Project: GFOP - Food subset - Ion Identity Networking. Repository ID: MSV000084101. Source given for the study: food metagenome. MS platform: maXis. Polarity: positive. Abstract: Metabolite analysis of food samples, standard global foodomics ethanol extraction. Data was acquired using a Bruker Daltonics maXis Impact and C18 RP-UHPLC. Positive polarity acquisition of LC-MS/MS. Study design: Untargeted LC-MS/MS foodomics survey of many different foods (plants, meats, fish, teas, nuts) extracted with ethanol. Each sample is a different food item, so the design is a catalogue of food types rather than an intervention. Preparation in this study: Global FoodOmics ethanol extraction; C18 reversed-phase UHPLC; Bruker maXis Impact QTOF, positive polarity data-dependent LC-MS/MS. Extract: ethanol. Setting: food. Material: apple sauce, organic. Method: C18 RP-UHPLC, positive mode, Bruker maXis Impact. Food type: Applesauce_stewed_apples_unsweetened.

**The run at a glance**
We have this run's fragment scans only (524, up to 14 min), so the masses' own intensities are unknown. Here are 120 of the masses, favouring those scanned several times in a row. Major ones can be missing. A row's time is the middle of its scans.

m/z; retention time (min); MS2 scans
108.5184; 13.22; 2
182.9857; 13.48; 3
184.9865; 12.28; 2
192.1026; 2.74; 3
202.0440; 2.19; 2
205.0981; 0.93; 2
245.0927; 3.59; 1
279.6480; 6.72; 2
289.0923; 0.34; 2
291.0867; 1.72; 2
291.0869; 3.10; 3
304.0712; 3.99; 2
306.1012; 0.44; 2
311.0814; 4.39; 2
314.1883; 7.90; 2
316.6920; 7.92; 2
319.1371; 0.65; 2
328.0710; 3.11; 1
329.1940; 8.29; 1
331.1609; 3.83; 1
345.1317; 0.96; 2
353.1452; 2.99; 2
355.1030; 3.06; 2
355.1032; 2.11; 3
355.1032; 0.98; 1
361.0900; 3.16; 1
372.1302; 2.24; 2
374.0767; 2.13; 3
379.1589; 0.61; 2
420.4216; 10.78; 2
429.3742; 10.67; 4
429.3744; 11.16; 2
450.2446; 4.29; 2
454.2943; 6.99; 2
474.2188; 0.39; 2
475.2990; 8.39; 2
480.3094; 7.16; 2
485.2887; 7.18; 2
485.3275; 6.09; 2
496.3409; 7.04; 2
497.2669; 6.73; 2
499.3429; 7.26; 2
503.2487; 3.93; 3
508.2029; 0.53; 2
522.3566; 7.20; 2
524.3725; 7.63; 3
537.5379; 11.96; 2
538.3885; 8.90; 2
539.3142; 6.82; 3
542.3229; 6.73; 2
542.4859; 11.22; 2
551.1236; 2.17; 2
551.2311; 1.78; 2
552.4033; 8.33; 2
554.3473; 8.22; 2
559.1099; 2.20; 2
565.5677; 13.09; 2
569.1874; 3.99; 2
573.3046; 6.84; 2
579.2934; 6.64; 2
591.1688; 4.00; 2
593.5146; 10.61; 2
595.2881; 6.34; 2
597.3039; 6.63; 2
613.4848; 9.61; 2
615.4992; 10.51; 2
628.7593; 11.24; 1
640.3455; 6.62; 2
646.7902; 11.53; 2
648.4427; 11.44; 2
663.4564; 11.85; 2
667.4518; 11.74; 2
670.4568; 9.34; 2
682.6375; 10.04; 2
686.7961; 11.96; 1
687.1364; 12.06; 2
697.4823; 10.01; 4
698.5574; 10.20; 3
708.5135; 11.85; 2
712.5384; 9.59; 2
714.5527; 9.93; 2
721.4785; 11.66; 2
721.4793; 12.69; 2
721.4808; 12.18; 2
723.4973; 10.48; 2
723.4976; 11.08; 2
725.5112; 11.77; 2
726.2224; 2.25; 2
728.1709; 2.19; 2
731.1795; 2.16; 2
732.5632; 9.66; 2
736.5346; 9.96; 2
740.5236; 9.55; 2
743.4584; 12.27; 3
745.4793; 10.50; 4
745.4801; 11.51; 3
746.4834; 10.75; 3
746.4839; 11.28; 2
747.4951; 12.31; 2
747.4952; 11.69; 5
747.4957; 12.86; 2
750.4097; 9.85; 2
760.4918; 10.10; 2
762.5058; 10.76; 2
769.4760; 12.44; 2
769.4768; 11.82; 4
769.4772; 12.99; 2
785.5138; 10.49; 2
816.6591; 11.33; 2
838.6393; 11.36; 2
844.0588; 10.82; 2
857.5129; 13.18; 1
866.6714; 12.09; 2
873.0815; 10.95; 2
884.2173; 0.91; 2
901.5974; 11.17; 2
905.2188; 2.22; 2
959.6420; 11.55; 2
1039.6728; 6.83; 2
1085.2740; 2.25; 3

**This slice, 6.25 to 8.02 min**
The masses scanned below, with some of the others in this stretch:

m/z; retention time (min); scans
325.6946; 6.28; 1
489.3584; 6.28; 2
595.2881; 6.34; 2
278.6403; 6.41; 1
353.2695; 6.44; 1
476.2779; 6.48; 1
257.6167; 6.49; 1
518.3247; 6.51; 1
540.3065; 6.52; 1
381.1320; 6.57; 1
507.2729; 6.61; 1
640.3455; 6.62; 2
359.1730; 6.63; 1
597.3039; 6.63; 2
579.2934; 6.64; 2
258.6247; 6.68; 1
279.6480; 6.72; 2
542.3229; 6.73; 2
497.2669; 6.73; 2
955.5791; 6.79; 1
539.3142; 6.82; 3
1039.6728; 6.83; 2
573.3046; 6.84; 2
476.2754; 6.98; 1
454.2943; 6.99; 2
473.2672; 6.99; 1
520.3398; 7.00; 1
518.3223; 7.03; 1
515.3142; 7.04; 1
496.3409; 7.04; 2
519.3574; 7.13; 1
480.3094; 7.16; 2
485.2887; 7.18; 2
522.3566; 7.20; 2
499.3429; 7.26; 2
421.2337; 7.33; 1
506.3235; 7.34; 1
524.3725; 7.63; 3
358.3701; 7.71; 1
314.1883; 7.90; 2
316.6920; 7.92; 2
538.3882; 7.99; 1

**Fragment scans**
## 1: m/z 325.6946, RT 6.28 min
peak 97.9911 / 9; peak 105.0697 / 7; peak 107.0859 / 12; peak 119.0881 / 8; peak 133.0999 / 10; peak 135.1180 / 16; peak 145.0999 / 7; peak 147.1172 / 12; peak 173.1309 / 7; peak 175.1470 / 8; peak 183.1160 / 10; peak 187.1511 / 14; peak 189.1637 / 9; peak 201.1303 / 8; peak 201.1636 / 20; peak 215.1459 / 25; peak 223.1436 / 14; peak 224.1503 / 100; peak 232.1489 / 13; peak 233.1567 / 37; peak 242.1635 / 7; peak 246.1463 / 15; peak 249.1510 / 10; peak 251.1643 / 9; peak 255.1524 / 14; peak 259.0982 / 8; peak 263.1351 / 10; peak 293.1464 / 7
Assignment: Fragments with one fitting formula: 107.0859 C8H11+. Formula: undetermined. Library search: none.

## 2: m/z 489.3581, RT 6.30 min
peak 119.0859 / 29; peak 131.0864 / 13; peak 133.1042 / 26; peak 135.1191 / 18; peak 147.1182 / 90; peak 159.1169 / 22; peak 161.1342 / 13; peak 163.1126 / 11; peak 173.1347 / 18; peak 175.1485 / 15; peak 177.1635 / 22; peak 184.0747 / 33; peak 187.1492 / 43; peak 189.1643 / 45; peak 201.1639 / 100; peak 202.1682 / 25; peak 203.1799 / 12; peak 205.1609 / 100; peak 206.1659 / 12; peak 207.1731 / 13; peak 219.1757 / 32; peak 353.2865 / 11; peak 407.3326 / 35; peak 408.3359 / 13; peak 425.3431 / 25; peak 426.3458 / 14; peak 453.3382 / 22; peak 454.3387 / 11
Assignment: Precursor loses 2 H2O to 453.3382, CH2O2 + H2O to 425.3431. Fragments with one fitting formula: 163.1126 C11H15O+, 161.1342 C12H17+, 147.1182 C11H15+, 131.0864 C10H11+, 119.0859 C9H11+. Formula: undetermined. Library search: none.

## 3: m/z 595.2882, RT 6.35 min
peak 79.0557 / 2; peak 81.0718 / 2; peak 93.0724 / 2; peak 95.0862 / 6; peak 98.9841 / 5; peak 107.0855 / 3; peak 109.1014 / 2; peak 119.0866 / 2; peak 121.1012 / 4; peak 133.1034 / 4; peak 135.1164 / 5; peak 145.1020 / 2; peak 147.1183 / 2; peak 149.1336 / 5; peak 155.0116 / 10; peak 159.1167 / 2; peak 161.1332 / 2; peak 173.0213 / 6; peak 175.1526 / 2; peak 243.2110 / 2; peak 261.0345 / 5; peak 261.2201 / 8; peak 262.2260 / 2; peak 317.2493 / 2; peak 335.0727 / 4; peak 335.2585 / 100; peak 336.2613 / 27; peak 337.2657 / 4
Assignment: Ion formula C27H48O12P+; adduct and structure open.

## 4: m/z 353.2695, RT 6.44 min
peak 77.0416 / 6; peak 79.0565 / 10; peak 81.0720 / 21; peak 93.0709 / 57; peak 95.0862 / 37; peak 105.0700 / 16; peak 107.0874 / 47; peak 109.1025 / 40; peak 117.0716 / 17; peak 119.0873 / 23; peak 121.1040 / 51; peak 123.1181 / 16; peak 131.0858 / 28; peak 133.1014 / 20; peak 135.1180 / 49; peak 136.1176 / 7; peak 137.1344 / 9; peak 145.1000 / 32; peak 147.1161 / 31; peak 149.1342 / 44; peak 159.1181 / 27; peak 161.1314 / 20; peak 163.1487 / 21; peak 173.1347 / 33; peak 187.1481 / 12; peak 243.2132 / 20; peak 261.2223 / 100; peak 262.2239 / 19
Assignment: Lipid MG 18:3 (C21H36O4, [M+H]+); chains and positions are not fixed.
Peaks:
m/z 93.0709 C7H9+
m/z 95.0862 C7H11+
m/z 105.0700 C8H9+
m/z 109.1025 C8H13+
m/z 117.0716 C9H9+
m/z 119.0873 C9H11+
m/z 123.1181 C9H15+
m/z 131.0858 C10H11+
m/z 133.1014 C10H13+
m/z 135.1180 C10H15+
m/z 137.1344 C10H17+
m/z 149.1342 C11H17+
m/z 159.1181 C12H15+
m/z 163.1487 C12H19+
m/z 243.2132 C18H27+
m/z 261.2223 C18H29O+ (loss of C3H8O3)

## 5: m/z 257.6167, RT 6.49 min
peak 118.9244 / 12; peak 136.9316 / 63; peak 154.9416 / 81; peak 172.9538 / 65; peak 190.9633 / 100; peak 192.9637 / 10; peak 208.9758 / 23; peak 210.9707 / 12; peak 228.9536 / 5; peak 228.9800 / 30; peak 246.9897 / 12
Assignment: Reads as inorganic or metal-containing ion.

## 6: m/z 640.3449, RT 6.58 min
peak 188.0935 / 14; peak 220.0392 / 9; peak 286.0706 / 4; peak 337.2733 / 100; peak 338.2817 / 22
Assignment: Tentative composition C29H55NO12P+. This scan alone may not settle the call.

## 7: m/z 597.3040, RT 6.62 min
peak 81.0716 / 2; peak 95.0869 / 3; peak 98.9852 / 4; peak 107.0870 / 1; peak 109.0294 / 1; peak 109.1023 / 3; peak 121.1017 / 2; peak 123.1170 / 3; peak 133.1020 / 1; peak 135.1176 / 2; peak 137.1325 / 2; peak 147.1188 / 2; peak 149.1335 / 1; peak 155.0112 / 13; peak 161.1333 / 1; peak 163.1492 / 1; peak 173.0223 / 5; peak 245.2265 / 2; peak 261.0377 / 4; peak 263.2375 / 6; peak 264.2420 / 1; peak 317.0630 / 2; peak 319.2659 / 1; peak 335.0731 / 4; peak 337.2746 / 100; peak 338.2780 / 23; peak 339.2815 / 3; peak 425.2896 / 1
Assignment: Tentatively the lipid LPI 18:2 (C27H49O12P, [M+H]+).
Peaks:
m/z 98.9852 H4O4P+
m/z 155.0112 C3H8O5P+
m/z 173.0223 C3H10O6P+
m/z 261.0377 C6H14O9P+
m/z 337.2746 C21H37O3+

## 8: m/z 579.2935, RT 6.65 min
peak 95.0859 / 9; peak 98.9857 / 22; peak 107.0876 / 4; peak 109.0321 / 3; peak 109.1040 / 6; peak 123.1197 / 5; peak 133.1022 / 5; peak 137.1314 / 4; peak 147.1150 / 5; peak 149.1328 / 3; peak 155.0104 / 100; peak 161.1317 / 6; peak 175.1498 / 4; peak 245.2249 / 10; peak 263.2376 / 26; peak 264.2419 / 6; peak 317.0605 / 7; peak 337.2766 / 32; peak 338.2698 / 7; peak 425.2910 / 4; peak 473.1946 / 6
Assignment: Appears at about the same time as scan 7, and the two masses fit one molecule, C27H49O12P, as [M+H]+ there and [M+H-H2O]+ here. That would make the ion C27H48O11P+.

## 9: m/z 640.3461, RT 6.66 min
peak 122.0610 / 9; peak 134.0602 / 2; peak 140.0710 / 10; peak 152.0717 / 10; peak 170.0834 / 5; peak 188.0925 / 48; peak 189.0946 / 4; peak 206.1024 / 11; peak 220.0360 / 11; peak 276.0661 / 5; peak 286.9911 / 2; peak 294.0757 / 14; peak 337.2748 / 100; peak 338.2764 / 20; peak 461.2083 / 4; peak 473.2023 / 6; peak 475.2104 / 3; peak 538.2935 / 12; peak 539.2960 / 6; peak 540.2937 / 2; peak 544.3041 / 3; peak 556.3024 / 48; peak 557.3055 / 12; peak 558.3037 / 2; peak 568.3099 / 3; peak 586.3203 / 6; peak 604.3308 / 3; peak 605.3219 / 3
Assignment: Ion C29H55NO12P+, likely [M+H]+ of C29H54NO12P; structure open. Class: Glycerophospholipids.
Peaks:
m/z 122.0610 C7H8NO+
m/z 140.0710 C7H10NO2+
m/z 152.0717 C8H10NO2+
m/z 188.0925 C8H14NO4+
m/z 294.0757 C10H17NO7P+
m/z 337.2748 C21H37O3+
Candidates for C29H54NO12P [M+H]+, with the chance of each:
CCCCCC=CCC=CCCCCCCCC(=O)OCC(O)COP(=O)(O)OCCNCC1(O)OCC(O)C(O)C1O 0.44
CCCCCC=CCC=CCCCCCCCC(=O)OC(CO)COP(=O)(O)OCCNCC1(O)OCC(O)C(O)C1O 0.27
Hexosyl LPE 18:2, CCCCCC=CCC=CCCCCCCCC(=O)OC(CO)COP(=O)(O)OCCNC1OC(CO)C(O)C(O)C1O 0.06
not listed 0.23

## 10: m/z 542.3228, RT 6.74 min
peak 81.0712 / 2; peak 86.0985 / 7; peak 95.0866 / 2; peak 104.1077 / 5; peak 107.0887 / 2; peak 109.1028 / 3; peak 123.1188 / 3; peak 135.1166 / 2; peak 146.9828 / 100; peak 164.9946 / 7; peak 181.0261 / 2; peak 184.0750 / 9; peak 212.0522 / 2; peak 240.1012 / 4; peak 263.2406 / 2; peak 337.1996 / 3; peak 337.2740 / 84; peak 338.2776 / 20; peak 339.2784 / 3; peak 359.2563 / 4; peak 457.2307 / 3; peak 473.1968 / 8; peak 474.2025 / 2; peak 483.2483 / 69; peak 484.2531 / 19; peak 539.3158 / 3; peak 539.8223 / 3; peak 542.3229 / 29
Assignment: Probably LPC 18:2, C26H50NO7P, as [M+Na]+. This scan alone may not settle the call.
Peaks:
m/z 104.1077 C5H14NO+
m/z 146.9828 C2H5NaO4P+
m/z 337.2740 C19H38NaO3+
m/z 542.3229 precursor

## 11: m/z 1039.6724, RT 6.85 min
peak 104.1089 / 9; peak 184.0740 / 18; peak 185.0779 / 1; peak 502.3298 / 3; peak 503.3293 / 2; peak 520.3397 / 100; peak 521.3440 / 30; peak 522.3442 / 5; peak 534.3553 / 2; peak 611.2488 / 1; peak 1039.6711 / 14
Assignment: Tentative composition C52H101N2O14P2+. This scan alone may not settle the call. Much of the strong signal is not assigned to this ion.

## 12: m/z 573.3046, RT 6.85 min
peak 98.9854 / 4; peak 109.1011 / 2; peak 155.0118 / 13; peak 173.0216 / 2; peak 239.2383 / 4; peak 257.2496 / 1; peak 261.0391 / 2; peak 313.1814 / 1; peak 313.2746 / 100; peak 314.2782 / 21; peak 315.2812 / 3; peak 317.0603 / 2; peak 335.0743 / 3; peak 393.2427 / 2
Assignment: Probably LPI 16:0, C25H49O12P, as [M+H]+.
Peaks:
m/z 155.0118 C3H8O5P+
m/z 239.2383 C16H31O+
m/z 313.2746 C19H37O3+

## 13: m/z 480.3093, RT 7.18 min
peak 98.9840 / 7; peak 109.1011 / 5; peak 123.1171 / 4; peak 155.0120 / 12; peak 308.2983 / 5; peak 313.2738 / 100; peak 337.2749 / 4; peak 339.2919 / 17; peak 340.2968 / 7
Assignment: Ion formula C23H47NO7P+; adduct and structure open.

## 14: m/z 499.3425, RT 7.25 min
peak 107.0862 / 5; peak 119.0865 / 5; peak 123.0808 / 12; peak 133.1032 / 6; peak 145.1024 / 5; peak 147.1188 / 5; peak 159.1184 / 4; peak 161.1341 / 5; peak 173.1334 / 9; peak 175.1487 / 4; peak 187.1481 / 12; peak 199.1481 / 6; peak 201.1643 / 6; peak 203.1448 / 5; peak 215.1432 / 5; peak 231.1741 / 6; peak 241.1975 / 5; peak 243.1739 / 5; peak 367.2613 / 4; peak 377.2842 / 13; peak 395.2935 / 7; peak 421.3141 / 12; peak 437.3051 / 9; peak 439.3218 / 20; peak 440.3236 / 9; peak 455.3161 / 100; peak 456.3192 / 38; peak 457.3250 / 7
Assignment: Precursor loses C2H4O2 to 439.3218. Fragments with one fitting formula: 173.1334 C13H17+, 161.1341 C12H17+, 145.1024 C11H13+. Formula: undetermined. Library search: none.

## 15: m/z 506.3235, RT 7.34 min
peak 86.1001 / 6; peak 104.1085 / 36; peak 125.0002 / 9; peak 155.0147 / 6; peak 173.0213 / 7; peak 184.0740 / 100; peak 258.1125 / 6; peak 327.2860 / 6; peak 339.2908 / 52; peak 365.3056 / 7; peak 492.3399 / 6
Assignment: Ion formula C25H49NO7P+; adduct and structure open. Class: Glycerophospholipids.
Peaks:
m/z 104.1085 C5H14NO+
m/z 125.0002 C2H6O4P+
m/z 173.0213 C3H10O6P+
m/z 184.0740 C5H15NO4P+
m/z 258.1125 C8H21NO6P+
m/z 339.2908 C21H39O3+

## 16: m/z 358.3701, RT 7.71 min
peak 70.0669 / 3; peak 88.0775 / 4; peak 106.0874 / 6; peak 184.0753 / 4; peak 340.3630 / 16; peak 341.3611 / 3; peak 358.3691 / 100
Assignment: Ion formula C22H48NO2+; adduct and structure open. This scan alone may not settle the call.

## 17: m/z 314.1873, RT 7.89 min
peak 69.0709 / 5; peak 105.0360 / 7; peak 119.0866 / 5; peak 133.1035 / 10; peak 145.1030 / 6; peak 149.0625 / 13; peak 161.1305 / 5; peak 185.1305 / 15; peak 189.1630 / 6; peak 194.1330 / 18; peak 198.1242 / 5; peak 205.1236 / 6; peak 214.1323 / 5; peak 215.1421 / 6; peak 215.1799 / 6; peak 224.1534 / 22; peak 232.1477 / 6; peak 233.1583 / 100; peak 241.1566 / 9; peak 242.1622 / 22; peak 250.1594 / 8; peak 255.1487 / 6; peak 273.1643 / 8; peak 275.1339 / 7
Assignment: Fragments with one fitting formula: 119.0866 C9H11+, 69.0709 C5H9+. Formula: undetermined. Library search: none.

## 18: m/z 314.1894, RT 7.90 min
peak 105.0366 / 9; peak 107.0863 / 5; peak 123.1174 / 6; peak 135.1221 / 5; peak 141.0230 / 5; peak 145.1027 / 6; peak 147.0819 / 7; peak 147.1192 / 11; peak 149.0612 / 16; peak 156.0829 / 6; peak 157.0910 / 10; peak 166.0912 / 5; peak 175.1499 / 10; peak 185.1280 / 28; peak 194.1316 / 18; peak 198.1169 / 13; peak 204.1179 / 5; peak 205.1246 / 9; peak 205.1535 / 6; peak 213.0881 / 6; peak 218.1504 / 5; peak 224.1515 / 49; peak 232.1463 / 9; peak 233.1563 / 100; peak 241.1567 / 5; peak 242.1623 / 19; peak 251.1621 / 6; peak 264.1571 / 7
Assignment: Fragments with one fitting formula: 145.1027 C11H13+, 123.1174 C9H15+, 107.0863 C8H11+. Formula: undetermined. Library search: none.

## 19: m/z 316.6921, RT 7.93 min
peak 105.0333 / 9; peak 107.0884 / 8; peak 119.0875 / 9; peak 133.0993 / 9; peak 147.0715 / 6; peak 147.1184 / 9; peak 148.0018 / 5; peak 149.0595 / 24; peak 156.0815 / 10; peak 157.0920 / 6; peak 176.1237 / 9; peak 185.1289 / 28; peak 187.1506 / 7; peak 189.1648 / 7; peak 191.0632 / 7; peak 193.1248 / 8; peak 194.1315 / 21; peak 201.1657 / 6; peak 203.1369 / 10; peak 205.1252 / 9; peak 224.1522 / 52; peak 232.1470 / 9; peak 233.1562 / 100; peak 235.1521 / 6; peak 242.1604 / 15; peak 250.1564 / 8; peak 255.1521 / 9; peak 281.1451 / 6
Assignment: Formula: undetermined. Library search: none.

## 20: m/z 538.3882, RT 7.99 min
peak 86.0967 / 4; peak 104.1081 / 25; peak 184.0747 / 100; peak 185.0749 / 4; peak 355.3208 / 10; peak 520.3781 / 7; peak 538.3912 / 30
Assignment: LPC 19:0, C27H56NO7P, [M+H]+; lysophosphatidylcholine by its class-specific fragments.
Peaks:
m/z 104.1081 C5H14NO+
m/z 184.0747 C5H15NO4P+
m/z 520.3781 C27H55NO6P+ (loss of H2O)
m/z 538.3912 precursor

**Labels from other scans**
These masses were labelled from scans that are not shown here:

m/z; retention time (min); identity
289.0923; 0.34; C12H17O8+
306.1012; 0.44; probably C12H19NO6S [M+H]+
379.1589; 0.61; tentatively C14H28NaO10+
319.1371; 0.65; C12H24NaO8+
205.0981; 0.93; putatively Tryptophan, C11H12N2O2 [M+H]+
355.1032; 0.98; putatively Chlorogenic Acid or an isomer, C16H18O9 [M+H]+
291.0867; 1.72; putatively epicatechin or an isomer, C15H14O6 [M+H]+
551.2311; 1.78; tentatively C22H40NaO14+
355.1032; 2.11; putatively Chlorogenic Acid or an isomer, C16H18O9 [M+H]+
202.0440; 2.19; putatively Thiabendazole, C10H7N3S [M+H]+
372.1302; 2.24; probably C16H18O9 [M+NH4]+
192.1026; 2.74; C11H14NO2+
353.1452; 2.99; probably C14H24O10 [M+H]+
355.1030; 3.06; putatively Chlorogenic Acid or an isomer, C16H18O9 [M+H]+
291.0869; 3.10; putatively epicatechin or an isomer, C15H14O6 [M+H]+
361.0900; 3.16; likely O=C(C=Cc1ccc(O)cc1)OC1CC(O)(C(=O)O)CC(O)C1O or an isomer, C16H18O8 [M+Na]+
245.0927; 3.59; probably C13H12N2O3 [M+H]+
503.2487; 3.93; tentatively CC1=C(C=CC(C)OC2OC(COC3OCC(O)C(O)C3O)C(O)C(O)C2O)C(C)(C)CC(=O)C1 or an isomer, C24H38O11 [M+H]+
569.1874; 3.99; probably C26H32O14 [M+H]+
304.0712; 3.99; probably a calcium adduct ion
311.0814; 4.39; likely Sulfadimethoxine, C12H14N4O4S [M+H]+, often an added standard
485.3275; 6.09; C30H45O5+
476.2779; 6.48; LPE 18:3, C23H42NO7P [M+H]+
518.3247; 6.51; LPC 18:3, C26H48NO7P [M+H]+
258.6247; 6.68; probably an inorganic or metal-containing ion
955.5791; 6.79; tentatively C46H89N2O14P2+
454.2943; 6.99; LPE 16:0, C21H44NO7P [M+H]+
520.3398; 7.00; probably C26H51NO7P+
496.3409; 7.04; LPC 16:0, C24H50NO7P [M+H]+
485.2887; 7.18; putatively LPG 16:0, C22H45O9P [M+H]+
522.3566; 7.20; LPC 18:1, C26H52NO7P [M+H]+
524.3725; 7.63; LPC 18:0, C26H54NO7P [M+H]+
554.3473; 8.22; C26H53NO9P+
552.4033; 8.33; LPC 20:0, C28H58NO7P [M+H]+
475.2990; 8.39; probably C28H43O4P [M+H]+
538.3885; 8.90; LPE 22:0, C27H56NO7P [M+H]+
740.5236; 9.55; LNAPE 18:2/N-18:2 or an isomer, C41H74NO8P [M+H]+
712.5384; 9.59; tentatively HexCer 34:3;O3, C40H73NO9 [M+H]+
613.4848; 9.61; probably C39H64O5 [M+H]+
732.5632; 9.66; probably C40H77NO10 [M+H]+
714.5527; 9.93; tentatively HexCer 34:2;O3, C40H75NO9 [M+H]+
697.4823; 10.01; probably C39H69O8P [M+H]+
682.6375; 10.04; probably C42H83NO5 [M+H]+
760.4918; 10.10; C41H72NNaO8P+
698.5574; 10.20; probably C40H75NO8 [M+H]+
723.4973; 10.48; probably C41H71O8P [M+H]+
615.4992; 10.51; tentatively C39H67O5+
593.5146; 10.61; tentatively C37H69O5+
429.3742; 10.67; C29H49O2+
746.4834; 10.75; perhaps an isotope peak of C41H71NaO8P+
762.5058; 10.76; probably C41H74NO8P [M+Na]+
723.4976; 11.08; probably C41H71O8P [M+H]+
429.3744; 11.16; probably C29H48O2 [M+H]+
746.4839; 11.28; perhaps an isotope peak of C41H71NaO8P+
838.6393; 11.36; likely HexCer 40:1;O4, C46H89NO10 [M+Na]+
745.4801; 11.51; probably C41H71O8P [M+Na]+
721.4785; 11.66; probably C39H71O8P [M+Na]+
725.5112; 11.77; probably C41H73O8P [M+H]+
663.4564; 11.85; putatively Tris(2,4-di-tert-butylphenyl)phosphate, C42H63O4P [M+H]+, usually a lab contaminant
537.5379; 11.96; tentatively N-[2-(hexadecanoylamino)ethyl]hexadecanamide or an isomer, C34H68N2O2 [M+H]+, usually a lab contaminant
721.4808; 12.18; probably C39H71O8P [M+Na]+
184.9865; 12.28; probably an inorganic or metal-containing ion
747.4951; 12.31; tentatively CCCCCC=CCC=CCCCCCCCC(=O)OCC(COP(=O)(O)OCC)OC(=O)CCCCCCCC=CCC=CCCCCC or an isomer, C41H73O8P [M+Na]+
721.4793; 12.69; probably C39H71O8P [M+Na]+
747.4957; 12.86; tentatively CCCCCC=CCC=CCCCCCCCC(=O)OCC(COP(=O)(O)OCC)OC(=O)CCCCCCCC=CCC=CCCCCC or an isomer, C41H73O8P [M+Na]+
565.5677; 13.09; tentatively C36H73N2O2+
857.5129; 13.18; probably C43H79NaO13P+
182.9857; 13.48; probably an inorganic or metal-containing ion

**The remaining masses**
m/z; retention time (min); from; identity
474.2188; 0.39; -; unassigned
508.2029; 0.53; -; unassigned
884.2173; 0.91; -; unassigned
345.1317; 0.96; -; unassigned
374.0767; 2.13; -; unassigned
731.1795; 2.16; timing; probably [2M+Na]+ of the molecule that gives 355.1032 (putatively Chlorogenic Acid or an isomer)
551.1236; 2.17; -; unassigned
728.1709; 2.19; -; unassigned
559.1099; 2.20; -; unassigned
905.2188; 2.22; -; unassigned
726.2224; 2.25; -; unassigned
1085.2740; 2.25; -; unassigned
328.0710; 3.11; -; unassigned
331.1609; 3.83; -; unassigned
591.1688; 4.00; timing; probably [M+Na]+ of the molecule that gives 569.1874 (C26H32O14)
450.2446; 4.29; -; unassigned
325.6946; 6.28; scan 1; unassigned
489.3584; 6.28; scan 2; unassigned
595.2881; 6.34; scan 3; probably C27H48O12P+
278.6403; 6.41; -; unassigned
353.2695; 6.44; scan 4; MG 18:3, C21H36O4 [M+H]+
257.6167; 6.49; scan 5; probably an inorganic or metal-containing ion
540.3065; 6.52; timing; probably [M+Na]+ of the molecule that gives 518.3247 (LPC 18:3)
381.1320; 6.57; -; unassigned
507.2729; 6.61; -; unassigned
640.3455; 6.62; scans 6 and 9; probably C29H54NO12P [M+H]+
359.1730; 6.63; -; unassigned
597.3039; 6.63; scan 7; tentatively LPI 18:2, C27H49O12P [M+H]+
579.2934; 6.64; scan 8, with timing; probably [M+H-H2O]+ of the molecule that gives 597.3039 (tentatively LPI 18:2)
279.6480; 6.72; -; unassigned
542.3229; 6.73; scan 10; likely LPC 18:2, C26H50NO7P [M+Na]+
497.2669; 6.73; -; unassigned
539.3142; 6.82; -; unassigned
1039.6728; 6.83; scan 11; tentatively C52H101N2O14P2+ (the spectrum may be mixed)
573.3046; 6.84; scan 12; likely LPI 16:0, C25H49O12P [M+H]+
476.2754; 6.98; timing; probably [M+Na]+ of the molecule that gives 454.2943 (LPE 16:0)
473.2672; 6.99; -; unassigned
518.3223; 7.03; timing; probably [M+Na]+ of the molecule that gives 496.3409 (LPC 16:0)
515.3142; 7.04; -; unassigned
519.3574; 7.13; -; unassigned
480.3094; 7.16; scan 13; probably C23H47NO7P+
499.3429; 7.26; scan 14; unassigned
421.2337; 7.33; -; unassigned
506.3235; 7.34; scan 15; C25H49NO7P+
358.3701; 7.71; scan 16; probably C22H48NO2+
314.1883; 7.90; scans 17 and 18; unassigned
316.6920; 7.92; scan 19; unassigned
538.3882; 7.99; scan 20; LPC 19:0, C27H56NO7P [M+H]+
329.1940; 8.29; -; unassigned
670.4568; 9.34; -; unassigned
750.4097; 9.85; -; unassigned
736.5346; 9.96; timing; probably [M+Na]+ of the molecule that gives 714.5527 (tentatively HexCer 34:2;O3)
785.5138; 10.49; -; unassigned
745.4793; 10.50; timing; probably [M+Na]+ of the molecule that gives 723.4973 (C41H71O8P)
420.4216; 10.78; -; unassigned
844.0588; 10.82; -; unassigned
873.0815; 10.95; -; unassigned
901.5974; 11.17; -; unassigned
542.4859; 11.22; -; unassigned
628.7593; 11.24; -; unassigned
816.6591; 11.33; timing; probably [M+H]+ of the molecule that gives 838.6393 (likely HexCer 40:1;O4)
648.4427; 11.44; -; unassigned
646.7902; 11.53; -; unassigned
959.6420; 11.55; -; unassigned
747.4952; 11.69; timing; probably [M+Na]+ of the molecule that gives 725.5112 (C41H73O8P)
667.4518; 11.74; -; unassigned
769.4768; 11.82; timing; probably [M+2Na-H]+ of the molecule that gives 725.5112 (C41H73O8P)
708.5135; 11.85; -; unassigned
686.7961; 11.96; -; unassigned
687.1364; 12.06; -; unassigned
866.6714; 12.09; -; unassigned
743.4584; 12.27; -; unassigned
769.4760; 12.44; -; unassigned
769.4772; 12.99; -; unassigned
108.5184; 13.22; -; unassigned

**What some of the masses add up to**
- At 2.11 min, 2 masses probably come from one molecule, putatively Chlorogenic Acid or an isomer (C16H18O9): 355.1032 [M+H]+ and 731.1795 [2M+Na]+.
- At 3.99 min, 2 masses probably come from one molecule, C26H32O14: 569.1874 [M+H]+ and 591.1688 [M+Na]+.
- At 6.51 min, 2 masses probably come from one molecule, LPC 18:3 (C26H48NO7P): 518.3247 [M+H]+ and 540.3065 [M+Na]+.
- At 6.63 min, 2 masses probably come from one molecule, tentatively LPI 18:2 (C27H49O12P): 597.3039 [M+H]+ and 579.2934 [M+H-H2O]+.
- At 6.99 min, 2 masses probably come from one molecule, LPE 16:0 (C21H44NO7P): 454.2943 [M+H]+ and 476.2754 [M+Na]+.
- At 7.04 min, 2 masses probably come from one molecule, LPC 16:0 (C24H50NO7P): 496.3409 [M+H]+ and 518.3223 [M+Na]+.
- At 9.93 min, 2 masses probably come from one molecule, tentatively HexCer 34:2;O3 (C40H75NO9): 714.5527 [M+H]+ and 736.5346 [M+Na]+.
- At 10.48 min, 2 masses probably come from one molecule, C41H71O8P: 723.4973 [M+H]+ and 745.4793 [M+Na]+.
- At 11.36 min, 2 masses probably come from one molecule, likely HexCer 40:1;O4 (C46H89NO10): 838.6393 [M+Na]+ and 816.6591 [M+H]+.
- At 11.77 min, 3 masses probably come from one molecule, C41H73O8P: 725.5112 [M+H]+, 747.4952 [M+Na]+ and 769.4768 [M+2Na-H]+.